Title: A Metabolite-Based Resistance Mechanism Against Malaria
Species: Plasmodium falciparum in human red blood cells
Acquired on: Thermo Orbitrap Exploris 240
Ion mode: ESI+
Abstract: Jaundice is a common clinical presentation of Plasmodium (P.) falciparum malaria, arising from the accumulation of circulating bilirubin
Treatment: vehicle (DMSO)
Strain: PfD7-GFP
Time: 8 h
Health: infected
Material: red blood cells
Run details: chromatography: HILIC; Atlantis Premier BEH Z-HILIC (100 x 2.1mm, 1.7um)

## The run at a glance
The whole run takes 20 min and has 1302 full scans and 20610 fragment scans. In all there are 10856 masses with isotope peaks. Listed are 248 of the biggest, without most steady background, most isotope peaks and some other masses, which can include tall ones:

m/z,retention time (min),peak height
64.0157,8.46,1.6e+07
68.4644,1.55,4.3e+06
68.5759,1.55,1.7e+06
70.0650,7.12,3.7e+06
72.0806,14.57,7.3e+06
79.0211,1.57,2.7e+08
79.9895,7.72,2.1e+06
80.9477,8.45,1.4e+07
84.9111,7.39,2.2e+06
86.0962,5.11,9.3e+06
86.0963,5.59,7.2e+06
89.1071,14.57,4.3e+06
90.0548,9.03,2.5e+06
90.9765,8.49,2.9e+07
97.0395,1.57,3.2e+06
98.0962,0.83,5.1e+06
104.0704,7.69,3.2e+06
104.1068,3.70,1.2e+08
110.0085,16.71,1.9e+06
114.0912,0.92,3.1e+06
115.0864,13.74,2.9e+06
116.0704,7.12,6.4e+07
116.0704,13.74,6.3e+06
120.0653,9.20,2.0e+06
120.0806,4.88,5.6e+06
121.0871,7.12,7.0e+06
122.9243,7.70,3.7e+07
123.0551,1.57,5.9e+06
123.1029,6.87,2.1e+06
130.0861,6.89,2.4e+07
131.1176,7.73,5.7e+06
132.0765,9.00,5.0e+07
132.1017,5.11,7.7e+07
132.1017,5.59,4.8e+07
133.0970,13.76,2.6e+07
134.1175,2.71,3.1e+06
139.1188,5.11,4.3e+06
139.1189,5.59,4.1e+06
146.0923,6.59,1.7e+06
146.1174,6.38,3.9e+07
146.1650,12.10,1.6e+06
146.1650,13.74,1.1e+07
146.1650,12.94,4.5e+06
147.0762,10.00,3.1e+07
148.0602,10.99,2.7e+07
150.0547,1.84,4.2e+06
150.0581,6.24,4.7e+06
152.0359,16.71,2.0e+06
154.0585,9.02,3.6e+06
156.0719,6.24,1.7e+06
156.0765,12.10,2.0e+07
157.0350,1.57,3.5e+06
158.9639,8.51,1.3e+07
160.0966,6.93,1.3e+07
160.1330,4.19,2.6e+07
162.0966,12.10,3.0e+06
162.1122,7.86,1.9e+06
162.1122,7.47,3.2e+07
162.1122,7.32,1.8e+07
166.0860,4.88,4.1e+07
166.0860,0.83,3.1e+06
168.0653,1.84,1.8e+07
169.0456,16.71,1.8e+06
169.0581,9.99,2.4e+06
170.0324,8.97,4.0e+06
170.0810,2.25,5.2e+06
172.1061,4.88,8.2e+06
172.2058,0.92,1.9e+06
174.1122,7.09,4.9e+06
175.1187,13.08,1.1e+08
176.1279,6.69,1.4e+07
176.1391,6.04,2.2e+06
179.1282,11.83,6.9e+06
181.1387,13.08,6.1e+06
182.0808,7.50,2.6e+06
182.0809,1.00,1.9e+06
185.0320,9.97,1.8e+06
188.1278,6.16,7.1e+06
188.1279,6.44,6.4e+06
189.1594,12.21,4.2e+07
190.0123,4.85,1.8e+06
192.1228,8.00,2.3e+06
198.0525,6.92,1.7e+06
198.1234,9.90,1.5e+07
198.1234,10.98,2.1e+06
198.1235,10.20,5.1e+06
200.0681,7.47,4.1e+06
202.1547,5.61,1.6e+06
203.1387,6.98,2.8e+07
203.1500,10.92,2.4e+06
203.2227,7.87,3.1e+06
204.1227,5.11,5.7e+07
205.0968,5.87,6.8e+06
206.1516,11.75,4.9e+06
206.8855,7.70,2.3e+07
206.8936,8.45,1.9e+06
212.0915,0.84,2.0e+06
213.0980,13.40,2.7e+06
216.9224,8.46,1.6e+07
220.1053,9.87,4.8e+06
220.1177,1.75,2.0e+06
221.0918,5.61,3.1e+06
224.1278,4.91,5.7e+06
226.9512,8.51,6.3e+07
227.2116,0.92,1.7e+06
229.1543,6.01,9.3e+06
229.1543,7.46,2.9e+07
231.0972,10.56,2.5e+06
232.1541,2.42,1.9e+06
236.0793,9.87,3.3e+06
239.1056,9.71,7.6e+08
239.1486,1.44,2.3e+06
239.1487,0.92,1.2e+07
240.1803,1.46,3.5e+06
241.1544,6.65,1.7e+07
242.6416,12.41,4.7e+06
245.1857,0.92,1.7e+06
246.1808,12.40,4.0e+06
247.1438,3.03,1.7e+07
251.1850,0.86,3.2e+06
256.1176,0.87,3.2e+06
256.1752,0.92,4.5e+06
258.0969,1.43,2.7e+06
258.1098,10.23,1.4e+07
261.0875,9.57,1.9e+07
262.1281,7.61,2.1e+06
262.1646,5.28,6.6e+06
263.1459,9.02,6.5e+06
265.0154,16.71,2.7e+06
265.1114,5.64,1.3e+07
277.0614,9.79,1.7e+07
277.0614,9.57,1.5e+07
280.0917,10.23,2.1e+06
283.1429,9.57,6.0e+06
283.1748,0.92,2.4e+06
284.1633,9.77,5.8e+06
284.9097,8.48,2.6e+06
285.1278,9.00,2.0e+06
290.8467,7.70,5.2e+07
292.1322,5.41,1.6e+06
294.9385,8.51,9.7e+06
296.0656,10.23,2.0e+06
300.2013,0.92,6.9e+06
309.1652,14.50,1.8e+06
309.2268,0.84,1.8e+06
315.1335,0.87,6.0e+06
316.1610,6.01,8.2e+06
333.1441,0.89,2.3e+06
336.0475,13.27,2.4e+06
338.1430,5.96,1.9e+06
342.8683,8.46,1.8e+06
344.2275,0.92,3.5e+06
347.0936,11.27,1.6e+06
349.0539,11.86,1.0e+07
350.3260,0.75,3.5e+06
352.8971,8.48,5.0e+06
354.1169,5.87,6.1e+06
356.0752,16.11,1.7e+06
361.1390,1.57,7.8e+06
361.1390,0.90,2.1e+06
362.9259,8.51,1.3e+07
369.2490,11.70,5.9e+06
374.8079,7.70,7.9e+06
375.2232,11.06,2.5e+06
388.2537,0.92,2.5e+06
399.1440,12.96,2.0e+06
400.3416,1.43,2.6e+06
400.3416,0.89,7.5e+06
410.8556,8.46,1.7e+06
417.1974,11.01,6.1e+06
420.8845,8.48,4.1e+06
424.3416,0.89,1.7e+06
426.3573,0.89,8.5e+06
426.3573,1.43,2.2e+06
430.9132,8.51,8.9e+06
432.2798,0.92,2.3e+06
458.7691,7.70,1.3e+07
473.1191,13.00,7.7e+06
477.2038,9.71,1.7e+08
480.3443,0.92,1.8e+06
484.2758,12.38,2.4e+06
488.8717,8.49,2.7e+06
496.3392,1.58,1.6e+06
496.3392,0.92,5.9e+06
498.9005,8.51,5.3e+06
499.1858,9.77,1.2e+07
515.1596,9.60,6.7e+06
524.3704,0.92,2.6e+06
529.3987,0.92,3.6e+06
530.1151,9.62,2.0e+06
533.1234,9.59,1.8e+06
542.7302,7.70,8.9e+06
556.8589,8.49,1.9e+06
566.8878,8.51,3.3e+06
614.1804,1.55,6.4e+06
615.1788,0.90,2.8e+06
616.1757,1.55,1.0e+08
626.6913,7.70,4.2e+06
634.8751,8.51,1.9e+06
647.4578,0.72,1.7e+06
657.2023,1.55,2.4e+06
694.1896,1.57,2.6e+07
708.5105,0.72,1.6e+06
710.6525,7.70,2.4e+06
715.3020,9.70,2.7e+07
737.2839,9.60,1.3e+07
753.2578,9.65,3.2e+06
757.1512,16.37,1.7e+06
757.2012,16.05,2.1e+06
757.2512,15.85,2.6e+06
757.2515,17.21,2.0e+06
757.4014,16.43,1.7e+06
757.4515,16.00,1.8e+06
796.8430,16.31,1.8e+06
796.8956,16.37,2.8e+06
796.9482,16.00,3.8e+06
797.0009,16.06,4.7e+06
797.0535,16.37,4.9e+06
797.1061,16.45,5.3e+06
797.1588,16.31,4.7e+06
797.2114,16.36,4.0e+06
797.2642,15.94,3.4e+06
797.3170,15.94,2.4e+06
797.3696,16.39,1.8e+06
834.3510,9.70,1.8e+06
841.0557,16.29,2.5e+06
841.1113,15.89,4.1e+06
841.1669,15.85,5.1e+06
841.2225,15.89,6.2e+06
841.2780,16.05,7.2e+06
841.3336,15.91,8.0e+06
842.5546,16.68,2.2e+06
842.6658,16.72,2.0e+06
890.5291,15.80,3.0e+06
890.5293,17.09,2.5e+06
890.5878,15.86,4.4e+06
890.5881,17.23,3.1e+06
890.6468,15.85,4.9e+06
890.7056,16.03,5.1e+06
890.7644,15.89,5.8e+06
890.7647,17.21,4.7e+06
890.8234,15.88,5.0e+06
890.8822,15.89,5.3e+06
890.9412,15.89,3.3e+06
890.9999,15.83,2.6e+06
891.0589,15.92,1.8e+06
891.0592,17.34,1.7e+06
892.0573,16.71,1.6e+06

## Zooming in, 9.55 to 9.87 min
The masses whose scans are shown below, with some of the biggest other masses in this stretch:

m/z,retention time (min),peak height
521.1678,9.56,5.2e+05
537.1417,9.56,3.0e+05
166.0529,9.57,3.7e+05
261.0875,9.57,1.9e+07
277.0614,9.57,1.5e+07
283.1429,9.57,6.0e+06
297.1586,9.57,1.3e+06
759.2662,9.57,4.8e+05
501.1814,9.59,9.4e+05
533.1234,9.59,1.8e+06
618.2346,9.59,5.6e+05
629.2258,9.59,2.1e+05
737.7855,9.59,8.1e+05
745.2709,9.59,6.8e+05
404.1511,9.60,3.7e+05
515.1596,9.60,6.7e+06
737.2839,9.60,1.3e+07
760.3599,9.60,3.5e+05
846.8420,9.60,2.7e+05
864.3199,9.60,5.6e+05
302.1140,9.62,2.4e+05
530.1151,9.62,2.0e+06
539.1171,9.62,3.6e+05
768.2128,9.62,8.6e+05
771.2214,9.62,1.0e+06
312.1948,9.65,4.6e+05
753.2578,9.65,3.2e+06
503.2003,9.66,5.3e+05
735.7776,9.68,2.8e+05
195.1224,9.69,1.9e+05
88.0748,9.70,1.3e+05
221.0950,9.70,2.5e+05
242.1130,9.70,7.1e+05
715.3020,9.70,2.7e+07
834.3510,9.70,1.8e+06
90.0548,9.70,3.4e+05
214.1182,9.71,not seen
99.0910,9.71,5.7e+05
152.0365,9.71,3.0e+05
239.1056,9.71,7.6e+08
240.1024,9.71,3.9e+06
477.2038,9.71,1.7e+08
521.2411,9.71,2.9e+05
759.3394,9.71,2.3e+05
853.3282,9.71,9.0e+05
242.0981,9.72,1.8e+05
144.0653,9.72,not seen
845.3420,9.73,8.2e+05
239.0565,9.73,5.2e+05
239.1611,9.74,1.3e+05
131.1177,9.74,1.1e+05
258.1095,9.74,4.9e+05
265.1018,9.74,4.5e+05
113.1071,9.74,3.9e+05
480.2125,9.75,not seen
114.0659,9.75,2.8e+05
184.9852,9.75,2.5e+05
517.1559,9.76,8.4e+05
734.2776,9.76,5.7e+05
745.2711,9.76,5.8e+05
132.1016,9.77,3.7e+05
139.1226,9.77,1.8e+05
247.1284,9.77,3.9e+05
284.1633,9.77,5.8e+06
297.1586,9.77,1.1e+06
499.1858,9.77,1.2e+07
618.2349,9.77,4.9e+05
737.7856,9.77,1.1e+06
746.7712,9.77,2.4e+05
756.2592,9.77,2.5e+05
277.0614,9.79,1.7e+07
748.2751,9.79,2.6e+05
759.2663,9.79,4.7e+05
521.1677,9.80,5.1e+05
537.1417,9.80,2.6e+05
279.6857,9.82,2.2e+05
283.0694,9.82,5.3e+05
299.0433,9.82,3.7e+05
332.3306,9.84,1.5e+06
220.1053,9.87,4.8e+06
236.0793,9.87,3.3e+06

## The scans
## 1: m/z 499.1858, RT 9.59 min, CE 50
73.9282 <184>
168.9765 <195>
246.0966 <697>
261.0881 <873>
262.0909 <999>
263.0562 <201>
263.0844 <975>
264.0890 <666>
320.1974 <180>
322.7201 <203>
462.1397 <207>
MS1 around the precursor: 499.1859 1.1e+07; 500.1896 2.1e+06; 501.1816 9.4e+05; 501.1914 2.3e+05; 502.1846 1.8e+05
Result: Ion formula C16H36N4NaO8S2+; adduct and structure open. This ion alone may not settle the call. Confidence 0.95.
Peak assignments:
- 262.0909: C9H21NNaO2S2+
- 246.0966: C10H16NO6+

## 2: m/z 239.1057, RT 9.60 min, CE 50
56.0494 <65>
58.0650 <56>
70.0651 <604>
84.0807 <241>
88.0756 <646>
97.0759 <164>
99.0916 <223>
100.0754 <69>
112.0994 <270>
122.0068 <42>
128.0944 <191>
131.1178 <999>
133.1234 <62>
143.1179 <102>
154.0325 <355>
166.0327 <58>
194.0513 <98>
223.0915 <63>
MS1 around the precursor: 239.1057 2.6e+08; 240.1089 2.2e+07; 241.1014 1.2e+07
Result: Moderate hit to 4-(2-Hydroxyethyl)-1-piperazineethanesulfonic acid, O=S(=O)([O-])CCN1CC[NH+](CCO)CC1; C8H18N2O4S as [M+H]+. The formula is firmer than the structure.
Peak assignments:
- 143.1179: C7H15N2O+ (loss of CH4O3S)
- 131.1178: C6H15N2O+
- 100.0754: C5H10NO+
- 99.0916: C5H11N2+
- 97.0759: C5H9N2+
- 88.0756: C4H10NO+
- 84.0807: C5H10N+
- 70.0651: C4H8N+
- 58.0650: C3H8N+

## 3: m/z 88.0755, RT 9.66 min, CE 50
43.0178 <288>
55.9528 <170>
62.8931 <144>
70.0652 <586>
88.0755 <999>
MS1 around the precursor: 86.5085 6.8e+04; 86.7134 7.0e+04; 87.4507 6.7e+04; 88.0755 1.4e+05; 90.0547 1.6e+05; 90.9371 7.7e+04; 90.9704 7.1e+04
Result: Appears at about the same time as scan 2, whose fragments include this mass, so it may be a piece formed before the scan. Going by this scan only: Ion formula C4H10NO+; adduct and structure open. May be an in-source fragment. Confidence 1.00.
Peak assignments:
- 88.0755: precursor
- 70.0652: C4H8N+ (loss of H2O)
- 43.0178: C2H3O+ (loss of C2H7N)

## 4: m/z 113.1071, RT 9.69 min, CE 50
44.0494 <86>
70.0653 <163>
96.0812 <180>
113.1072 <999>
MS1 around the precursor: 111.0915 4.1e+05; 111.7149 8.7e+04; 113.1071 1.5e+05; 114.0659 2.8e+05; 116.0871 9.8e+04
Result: Ion formula C6H13N2+; adduct and structure open. Confidence 1.00.
Candidates for C6H12N2 [M+H]+, with the chance of each:
- 2,4,5-trimethyl-2,3-dihydro-1H-imidazole, CC1=C(C)NC(C)N1, p=0.06
- 5,6-dimethyl-1,2,3,6-tetrahydropyrazine, CC1=NCCNC1C, p=0.06
- 1,2,3,6,7,8-hexahydro-1,4-diazocine, C1=NCCNCCC1, p=0.06
- 1-[(2R)-pyrrolidin-2-yl]ethanimine, CC(=N)C1CCCN1, p=0.03
- none of these, p=0.79
Peak assignments:
- 113.1072: precursor
- 96.0812: C6H10N+ (loss of NH3)
- 70.0653: C4H8N+ (loss of C2H5N)
- 44.0494: C2H6N+ (loss of C4H7N)

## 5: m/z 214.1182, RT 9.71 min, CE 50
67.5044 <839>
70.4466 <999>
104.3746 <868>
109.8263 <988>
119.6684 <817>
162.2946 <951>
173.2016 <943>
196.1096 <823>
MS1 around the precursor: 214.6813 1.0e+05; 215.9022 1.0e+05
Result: Ion formula C9H16N3O3+; adduct and structure open. A better scan would help confirm this. Some main peaks are unassigned, so the spectrum may be mixed.

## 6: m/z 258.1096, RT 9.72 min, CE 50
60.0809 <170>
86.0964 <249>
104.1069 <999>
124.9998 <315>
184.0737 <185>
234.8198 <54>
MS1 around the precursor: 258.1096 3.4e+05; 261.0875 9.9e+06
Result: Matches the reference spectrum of Glycero-3-phosphocholine. Formula C8H20NO6P, ion [M+H]+, structure C[N+](C)(C)CCOP(=O)([O-])OCC(O)CO. Stereochemistry is not determined. Belongs to Lipids and lipid-like molecules / Glycerophospholipids.
Peak assignments:
- 184.0737: C5H15NO4P+ (loss of C3H6O2)
- 124.9998: C2H6O4P+
- 104.1069: C5H14NO+
- 86.0964: C5H12N+
- 60.0809: C3H10N+

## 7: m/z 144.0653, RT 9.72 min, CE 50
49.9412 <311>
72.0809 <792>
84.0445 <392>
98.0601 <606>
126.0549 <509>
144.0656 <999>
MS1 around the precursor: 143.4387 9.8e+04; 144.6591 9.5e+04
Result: Likely formula C6H9NO3 ([M+H]+, ion C6H10NO3+). Confidence 0.94.
Candidates for C6H9NO3 [M+H]+, with the chance of each:
- 5,6-dimethylmorpholine-2,3-dione, CC1NC(=O)C(=O)OC1C, p=0.14
- none of these, p=0.86
Peak assignments:
- 144.0656: precursor
- 126.0549: C6H8NO2+ (loss of H2O)
- 98.0601: C5H8NO+ (loss of CH2O2)
- 84.0445: C4H6NO+ (loss of C2H4O2)
- 72.0809: C4H10N+ (loss of C2O3)

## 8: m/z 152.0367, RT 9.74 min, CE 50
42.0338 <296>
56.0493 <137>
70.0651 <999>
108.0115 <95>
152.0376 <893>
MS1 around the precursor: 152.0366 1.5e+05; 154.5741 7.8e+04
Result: Likely formula C4H9NO3S ([M+H]+, ion C4H10NO3S+). Confidence 0.85.
Peak assignments:
- 152.0376: precursor
- 108.0115: C2H6NO2S+ (loss of C2H4O)
- 70.0651: C4H8N+ (loss of H2O3S)
- 56.0493: C3H6N+ (loss of CH4O3S)
- 42.0338: C2H4N+

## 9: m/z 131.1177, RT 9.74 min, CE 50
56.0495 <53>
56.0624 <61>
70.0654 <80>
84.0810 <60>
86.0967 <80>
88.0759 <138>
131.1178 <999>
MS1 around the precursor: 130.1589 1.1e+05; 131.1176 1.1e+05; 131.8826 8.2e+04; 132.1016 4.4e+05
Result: Ion formula C6H15N2O+; adduct and structure open. May be an in-source fragment. Confidence 1.00.
Peak assignments:
- 131.1178: precursor
- 88.0759: C4H10NO+ (loss of C2H5N)
- 86.0967: C5H12N+ (loss of CH3NO)
- 84.0810: C5H10N+ (loss of CH5NO)
- 70.0654: C4H8N+ (loss of C2H7NO)
- 56.0495: C3H6N+ (loss of C3H9NO)

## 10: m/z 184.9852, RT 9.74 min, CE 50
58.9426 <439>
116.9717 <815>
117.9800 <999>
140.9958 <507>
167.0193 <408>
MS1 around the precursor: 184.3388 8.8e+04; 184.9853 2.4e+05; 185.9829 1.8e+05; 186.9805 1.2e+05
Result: Likely inorganic or metal-containing ion. Confidence 0.65.

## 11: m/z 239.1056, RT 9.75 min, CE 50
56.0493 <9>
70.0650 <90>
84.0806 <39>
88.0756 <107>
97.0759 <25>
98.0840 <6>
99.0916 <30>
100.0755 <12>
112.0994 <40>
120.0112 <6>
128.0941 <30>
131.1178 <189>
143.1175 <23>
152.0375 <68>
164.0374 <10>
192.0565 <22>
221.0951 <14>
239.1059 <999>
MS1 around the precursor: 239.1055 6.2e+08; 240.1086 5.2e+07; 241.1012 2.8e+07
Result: [M+H]+ of 4-(2-Hydroxyethyl)-1-piperazineethanesulfonic acid (C8H18N2O4S); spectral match. O=S(=O)([O-])CCN1CC[NH+](CCO)CC1. Belongs to Diazinanes.
Peak assignments:
- 239.1059: precursor
- 221.0951: C8H17N2O3S+ (loss of H2O)
- 164.0374: C5H10NO3S+ (loss of C3H9NO)
- 152.0375: C4H10NO3S+ (loss of C4H9NO)
- 143.1175: C7H15N2O+ (loss of CH4O3S)
- 131.1178: C6H15N2O+
- 100.0755: C5H10NO+
- 99.0916: C5H11N2+
- 97.0759: C5H9N2+
- 88.0756: C4H10NO+
- 84.0806: C5H10N+
- 70.0650: C4H8N+

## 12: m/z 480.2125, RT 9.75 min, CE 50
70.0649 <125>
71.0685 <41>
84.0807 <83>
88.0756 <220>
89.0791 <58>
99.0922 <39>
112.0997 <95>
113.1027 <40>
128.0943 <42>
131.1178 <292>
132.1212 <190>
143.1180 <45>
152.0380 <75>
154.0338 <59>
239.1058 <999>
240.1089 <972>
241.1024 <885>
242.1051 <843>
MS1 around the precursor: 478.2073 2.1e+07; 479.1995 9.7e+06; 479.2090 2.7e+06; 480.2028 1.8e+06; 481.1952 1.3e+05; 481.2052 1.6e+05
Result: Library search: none. Formula: undetermined. Low-mass fragments fit 131.1178 C6H15N2O+, 88.0756 C4H10NO+, 84.0807 C5H10N+, 70.0649 C4H8N+.

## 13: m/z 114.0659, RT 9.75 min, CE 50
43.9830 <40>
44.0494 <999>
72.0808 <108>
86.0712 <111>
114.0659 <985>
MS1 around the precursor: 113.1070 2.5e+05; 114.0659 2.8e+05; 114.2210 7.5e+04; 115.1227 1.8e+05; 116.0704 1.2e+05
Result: Likely Creatinine, CN1CC(=O)NC1=N (C4H7N3O, [M+H]+). Confidence 0.86.
Candidates for C4H7N3O [M+H]+, with the chance of each:
- Creatinine, CN1CC(=O)NC1=N, p=0.86
- none of these, p=0.14
Peak assignments:
- 114.0659: precursor
- 86.0712: C3H8N3+ (loss of CO)
- 44.0494: C2H6N+ (loss of C2H2N2O)

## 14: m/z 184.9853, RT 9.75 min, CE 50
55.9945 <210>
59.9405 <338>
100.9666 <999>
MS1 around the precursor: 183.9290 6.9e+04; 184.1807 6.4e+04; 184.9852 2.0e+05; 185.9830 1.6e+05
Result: Likely inorganic or metal-containing ion. A better scan would help confirm this. Confidence 0.78.

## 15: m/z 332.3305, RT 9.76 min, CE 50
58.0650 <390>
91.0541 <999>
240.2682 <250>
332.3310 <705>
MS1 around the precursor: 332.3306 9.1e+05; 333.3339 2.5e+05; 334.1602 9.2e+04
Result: Ion formula C23H42N+; adduct and structure open. Confidence 1.00.
Peak assignments:
- 332.3310: precursor
- 240.2682: C16H34N+ (loss of C7H8)
- 91.0541: C7H7+
- 58.0650: C3H8N+

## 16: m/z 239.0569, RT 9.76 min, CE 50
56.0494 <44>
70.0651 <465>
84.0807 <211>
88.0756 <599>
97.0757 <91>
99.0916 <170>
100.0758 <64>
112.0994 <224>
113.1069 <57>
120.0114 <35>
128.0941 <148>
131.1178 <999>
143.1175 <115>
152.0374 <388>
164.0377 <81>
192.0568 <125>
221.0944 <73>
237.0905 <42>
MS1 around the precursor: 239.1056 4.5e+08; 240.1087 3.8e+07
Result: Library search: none. Formula: undetermined. Low-mass fragments fit 100.0758 C5H10NO+, 97.0757 C5H9N2+, 84.0807 C5H10N+, 70.0651 C4H8N+. Possible markers: 84.0807 (lysine or pipecolate immonium), 70.0651 (proline immonium). The spectrum may be mixed.

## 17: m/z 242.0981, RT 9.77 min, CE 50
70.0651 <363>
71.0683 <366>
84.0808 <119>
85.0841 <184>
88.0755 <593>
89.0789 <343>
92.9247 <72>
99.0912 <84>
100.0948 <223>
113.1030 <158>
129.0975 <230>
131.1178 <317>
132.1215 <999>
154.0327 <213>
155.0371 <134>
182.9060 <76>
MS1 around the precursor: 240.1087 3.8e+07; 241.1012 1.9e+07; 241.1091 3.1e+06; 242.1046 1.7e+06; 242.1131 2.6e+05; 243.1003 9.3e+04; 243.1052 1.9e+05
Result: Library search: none. Formula: undetermined. Low-mass fragments fit 88.0755 C4H10NO+, 84.0808 C5H10N+, 70.0651 C4H8N+. Possible markers: 70.0651 (proline immonium). The spectrum may be mixed.

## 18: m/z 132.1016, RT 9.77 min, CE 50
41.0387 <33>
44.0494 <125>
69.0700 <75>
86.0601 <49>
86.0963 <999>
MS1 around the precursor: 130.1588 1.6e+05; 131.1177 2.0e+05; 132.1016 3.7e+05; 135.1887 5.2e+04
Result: Likely Leucine, CC(C)CC(N)C(=O)O or a close isomer (C6H13NO2, [M+H]+). Confidence 0.83. Likely class: Carboxylic acids and derivatives.
Peak assignments:
- 86.0963: C5H12N+ (loss of CH2O2)
- 86.0601: C4H8NO+ (loss of C2H6O)
- 69.0700: C5H9+ (loss of CH5NO2)
- 44.0494: C2H6N+ (loss of C4H8O2)

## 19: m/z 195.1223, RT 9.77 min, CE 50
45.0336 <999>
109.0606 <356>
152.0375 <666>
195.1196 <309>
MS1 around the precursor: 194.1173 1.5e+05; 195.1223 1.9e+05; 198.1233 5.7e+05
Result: Ion formula probably C8H19O5+.

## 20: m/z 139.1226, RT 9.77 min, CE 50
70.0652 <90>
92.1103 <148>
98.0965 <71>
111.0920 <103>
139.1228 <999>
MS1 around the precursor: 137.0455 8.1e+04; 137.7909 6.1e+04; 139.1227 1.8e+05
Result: Ion formula C8H15N2+; adduct and structure open. Confidence 0.99.
Peak assignments:
- 139.1228: precursor
- 111.0920: C6H11N2+ (loss of C2H4)
- 98.0965: C6H12N+ (loss of C2H3N)
- 70.0652: C4H8N+ (loss of C4H7N)

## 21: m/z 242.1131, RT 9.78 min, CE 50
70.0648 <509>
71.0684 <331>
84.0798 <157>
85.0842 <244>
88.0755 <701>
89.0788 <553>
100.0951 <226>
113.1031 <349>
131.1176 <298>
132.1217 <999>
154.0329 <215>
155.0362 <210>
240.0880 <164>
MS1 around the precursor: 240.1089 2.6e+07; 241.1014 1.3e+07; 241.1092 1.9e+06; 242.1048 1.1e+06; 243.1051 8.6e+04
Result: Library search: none. Formula: undetermined. Low-mass fragments fit 131.1176 C6H15N2O+, 88.0755 C4H10NO+, 70.0648 C4H8N+. Possible markers: 70.0648 (proline immonium). The spectrum may be mixed.

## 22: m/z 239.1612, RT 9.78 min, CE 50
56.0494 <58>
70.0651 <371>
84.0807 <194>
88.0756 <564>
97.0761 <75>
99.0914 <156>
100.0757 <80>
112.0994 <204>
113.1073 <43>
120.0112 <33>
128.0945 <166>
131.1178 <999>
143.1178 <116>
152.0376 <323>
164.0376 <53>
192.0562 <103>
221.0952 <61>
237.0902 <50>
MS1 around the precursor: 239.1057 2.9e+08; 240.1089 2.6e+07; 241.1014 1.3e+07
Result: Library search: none. Formula candidates: C10H19N6O+ 0.24. Low-mass fragments fit 131.1178 C6H15N2O+, 88.0756 C4H10NO+.

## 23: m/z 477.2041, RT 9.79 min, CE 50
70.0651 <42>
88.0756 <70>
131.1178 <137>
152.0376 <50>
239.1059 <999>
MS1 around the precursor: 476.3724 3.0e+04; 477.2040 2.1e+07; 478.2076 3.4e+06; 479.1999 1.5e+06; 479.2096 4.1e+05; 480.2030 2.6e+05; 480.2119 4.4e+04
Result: Appears at about the same time as scan 11, and the two masses fit one molecule, C8H18N2O4S, as [M+H]+ there and [2M+H]+ here. The ion is then C16H37N4O8S2+.
Peak assignments:
- 152.0376: C4H10NO3S+
- 131.1178: C6H15N2O+
- 88.0756: C4H10NO+
- 70.0651: C4H8N+

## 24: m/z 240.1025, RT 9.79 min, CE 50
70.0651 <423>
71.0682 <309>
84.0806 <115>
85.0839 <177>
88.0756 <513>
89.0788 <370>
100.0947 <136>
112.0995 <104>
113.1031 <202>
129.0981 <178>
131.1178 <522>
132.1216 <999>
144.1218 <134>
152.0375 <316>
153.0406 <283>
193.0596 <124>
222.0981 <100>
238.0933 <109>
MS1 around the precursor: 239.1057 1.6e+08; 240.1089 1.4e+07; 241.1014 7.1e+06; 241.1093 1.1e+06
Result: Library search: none. Formula: undetermined. Low-mass fragments fit 131.1178 C6H15N2O+, 88.0756 C4H10NO+, 84.0806 C5H10N+, 70.0651 C4H8N+. Possible markers: 70.0651 (proline immonium). The spectrum may be mixed.

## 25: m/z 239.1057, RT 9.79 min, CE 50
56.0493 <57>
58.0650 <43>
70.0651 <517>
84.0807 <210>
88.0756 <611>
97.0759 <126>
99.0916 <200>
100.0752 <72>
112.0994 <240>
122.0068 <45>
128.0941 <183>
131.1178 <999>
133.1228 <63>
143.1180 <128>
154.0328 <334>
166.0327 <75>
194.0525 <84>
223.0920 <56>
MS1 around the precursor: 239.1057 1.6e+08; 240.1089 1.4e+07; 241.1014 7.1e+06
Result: C8H18N2O4S, [M+H]+: 4-(2-Hydroxyethyl)-1-piperazineethanesulfonic acid or an isomer (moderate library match). O=S(=O)([O-])CCN1CC[NH+](CCO)CC1. (Organoheterocyclic compounds > Diazinanes).
Peak assignments:
- 143.1180: C7H15N2O+ (loss of CH4O3S)
- 131.1178: C6H15N2O+
- 100.0752: C5H10NO+
- 99.0916: C5H11N2+
- 97.0759: C5H9N2+
- 88.0756: C4H10NO+
- 84.0807: C5H10N+
- 70.0651: C4H8N+
- 58.0650: C3H8N+

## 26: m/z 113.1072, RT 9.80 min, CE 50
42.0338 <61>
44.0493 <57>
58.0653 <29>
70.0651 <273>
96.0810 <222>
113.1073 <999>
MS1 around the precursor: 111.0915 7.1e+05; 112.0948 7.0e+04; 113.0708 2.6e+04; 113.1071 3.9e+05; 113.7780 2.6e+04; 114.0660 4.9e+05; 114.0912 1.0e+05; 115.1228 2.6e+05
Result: Ion formula C6H13N2+; adduct and structure open. Confidence 1.00.
Peak assignments:
- 113.1073: precursor
- 96.0810: C6H10N+ (loss of NH3)
- 70.0651: C4H8N+ (loss of C2H5N)
- 58.0653: C3H8N+ (loss of C3H5N)
- 44.0493: C2H6N+ (loss of C4H7N)
- 42.0338: C2H4N+ (loss of C4H9N)

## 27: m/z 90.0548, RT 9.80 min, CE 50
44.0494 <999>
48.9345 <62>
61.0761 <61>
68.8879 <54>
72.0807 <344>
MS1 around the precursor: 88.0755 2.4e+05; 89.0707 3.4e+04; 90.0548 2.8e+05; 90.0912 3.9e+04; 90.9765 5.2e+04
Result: Likely formula C3H7NO2 ([M+H]+, ion C3H8NO2+). A better scan would help confirm this. Confidence 0.71.
Candidates for C3H7NO2 [M+H]+, with the chance of each:
- Sarcosine, CNCC(=O)O, p=0.31
- beta-Alanine, NCCC(=O)O, p=0.03
- none of these, p=0.66
Peak assignments:
- 44.0494: C2H6N+ (loss of CH2O2)

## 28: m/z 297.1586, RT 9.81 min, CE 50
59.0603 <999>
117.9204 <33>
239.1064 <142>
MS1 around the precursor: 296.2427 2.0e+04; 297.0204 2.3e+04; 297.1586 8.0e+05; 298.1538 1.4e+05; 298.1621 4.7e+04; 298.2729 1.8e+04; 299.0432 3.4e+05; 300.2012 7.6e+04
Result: Ion formula probably C18H21N2O2+. A better scan would help confirm this. Confidence 0.72.
Peak assignments:
- 239.1064: C16H15O2+ (loss of C2H6N2)
- 59.0603: C2H7N2+

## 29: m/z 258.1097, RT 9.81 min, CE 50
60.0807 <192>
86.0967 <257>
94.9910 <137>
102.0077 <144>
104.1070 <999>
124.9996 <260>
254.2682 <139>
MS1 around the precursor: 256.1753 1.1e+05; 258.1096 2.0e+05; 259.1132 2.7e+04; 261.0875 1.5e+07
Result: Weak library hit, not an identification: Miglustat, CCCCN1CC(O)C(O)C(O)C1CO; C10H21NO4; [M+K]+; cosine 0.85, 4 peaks. Formula candidates: C8H21NO6P+ 0.64; C13H17NNaO3+ 0.10. Under C8H21NO6P+: peaks explained: 124.9996 C2H6O4P+, 104.1070 C5H14NO+, 86.0967 C5H12N+, 60.0807 C3H10N+.

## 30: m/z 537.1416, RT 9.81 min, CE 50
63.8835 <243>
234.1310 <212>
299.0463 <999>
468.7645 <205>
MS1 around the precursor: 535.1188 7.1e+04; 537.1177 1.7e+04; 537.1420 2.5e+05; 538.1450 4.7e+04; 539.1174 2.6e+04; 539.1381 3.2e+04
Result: Ion formula probably C16H35KN4NaO8S2+. This ion alone may not settle the call.

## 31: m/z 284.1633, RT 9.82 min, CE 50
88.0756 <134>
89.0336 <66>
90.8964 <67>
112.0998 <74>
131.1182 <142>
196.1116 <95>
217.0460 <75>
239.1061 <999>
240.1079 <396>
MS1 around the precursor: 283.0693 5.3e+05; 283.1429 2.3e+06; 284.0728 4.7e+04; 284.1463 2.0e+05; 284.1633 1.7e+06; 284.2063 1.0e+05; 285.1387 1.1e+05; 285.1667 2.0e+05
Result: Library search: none. Formula: undetermined. Precursor loses C2H7N to 239.1061. Low-mass fragments fit 131.1182 C6H15N2O+, 88.0756 C4H10NO+.

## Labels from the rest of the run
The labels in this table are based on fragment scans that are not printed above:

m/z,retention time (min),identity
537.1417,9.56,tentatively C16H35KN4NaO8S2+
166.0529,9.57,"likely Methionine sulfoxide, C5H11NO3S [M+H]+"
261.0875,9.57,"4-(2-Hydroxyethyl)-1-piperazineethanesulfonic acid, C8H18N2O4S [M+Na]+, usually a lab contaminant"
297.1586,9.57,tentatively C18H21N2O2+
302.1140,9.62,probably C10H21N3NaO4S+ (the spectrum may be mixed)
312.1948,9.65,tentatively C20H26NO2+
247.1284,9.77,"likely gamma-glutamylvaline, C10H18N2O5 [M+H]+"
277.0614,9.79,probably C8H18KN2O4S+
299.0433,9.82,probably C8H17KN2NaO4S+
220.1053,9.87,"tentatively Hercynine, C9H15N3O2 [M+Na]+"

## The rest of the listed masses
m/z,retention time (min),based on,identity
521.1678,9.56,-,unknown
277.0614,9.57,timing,"probably [M+K]+ of the molecule that gives 261.0875 (C8H18N2O4S), usually a lab contaminant"
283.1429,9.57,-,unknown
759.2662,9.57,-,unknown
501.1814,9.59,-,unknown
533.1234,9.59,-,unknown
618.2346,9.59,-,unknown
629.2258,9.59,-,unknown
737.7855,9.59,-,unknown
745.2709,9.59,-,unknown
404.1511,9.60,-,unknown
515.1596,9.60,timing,"probably [2M+K]+ of the molecule that gives 261.0875 (C8H18N2O4S), usually a lab contaminant"
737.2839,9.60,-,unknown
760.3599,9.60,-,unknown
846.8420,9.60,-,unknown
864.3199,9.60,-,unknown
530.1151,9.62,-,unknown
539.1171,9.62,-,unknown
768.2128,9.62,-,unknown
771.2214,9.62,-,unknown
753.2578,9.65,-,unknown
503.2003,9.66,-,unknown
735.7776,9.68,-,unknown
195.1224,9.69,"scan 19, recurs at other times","tentatively C8H19O5+ (perhaps background, or a peak's tail)"
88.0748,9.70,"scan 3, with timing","C4H10NO+, probably an in-source fragment of the molecule that gives 239.1056 (C8H18N2O4S), usually a lab contaminant"
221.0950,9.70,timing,"probably [M+H-H2O]+ of the molecule that gives 239.1056 (C8H18N2O4S), usually a lab contaminant"
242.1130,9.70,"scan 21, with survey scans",probably an isotope peak of 239.1056
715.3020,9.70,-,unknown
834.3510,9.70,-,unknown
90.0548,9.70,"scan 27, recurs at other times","probably C3H7NO2 [M+H]+ (perhaps background, or a peak's tail)"
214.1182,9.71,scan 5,"probably C9H16N3O3+ (the spectrum may be mixed) (not in the survey scan, so doubtful)"
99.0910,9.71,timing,"probably an in-source fragment of the molecule that gives 239.1056 (C8H18N2O4S), usually a lab contaminant"
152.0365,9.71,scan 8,probably C4H9NO3S [M+H]+
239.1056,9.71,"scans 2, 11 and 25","putatively 4-(2-Hydroxyethyl)-1-piperazineethanesulfonic acid, C8H18N2O4S [M+H]+, usually a lab contaminant"
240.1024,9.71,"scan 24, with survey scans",probably an isotope peak of 239.1056
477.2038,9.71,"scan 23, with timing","probably [2M+H]+ of the molecule that gives 239.1056 (C8H18N2O4S), usually a lab contaminant"
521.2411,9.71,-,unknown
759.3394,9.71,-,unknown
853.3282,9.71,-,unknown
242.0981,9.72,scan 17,unknown
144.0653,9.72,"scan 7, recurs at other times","probably C6H9NO3 [M+H]+ (not in the survey scan, so doubtful) (perhaps background, or a peak's tail)"
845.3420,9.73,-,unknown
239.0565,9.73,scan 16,unknown
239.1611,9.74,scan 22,unknown
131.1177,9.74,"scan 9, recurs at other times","C6H15N2O+ (perhaps background, or a peak's tail)"
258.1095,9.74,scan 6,"putatively Glycero-3-phosphocholine, C8H20NO6P [M+H]+"
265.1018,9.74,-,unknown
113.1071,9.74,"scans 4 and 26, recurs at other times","C6H13N2+ (perhaps background, or a peak's tail)"
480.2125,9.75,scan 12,unknown
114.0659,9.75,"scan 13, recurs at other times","likely Creatinine, C4H7N3O [M+H]+ (perhaps background, or a peak's tail)"
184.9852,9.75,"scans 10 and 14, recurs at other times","probably an inorganic or metal-containing ion (perhaps background, or a peak's tail)"
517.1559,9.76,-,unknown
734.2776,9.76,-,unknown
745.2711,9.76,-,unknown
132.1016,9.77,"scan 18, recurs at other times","likely Leucine or an isomer, C6H13NO2 [M+H]+ (perhaps background, or a peak's tail)"
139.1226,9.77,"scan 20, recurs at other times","C8H15N2+ (perhaps background, or a peak's tail)"
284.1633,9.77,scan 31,unknown
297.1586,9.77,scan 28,tentatively C18H21N2O2+
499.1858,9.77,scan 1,"probably C16H36N4NaO8S2+, which with 521.1677 fits [M+Na]+ of C16H36N4O8S2"
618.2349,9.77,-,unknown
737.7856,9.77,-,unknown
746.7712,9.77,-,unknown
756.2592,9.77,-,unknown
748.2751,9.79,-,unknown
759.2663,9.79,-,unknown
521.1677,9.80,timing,probably [M+2Na-H]+ of the molecule that gives 499.1858 (C16H36N4O8S2)
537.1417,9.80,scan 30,tentatively C16H35KN4NaO8S2+
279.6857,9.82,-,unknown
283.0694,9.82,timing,probably [M+2Na-H]+ of the molecule that gives 277.0614 (C8H18N2O4S)
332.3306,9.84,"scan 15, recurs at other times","C23H42N+ (perhaps background, or a peak's tail)"
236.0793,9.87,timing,probably [M+K]+ of the molecule that gives 220.1053 (tentatively Hercynine)

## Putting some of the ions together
- At 9.57 min, 3 masses probably come from one molecule, 4-(2-Hydroxyethyl)-1-piperazineethanesulfonic acid (C8H18N2O4S), usually a lab contaminant: 261.0875 [M+Na]+, 277.0614 [M+K]+ and 515.1596 [2M+K]+.
- At 9.71 min, 5 masses probably come from one molecule, putatively 4-(2-Hydroxyethyl)-1-piperazineethanesulfonic acid (C8H18N2O4S), usually a lab contaminant: 239.1056 [M+H]+, 221.0950 [M+H-H2O]+, 477.2038 [2M+H]+, 88.0748 fragment and 99.0910 fragment.
- At 9.77 min, 2 masses probably come from one molecule, C16H36N4O8S2: 499.1858 [M+Na]+ and 521.1677 [M+2Na-H]+.
- At 9.79 min, 2 masses probably come from one molecule, C8H18N2O4S: 277.0614 [M+K]+ and 283.0694 [M+2Na-H]+.
- At 9.87 min, 2 masses probably come from one molecule, tentatively Hercynine (C9H15N3O2): 220.1053 [M+Na]+ and 236.0793 [M+K]+.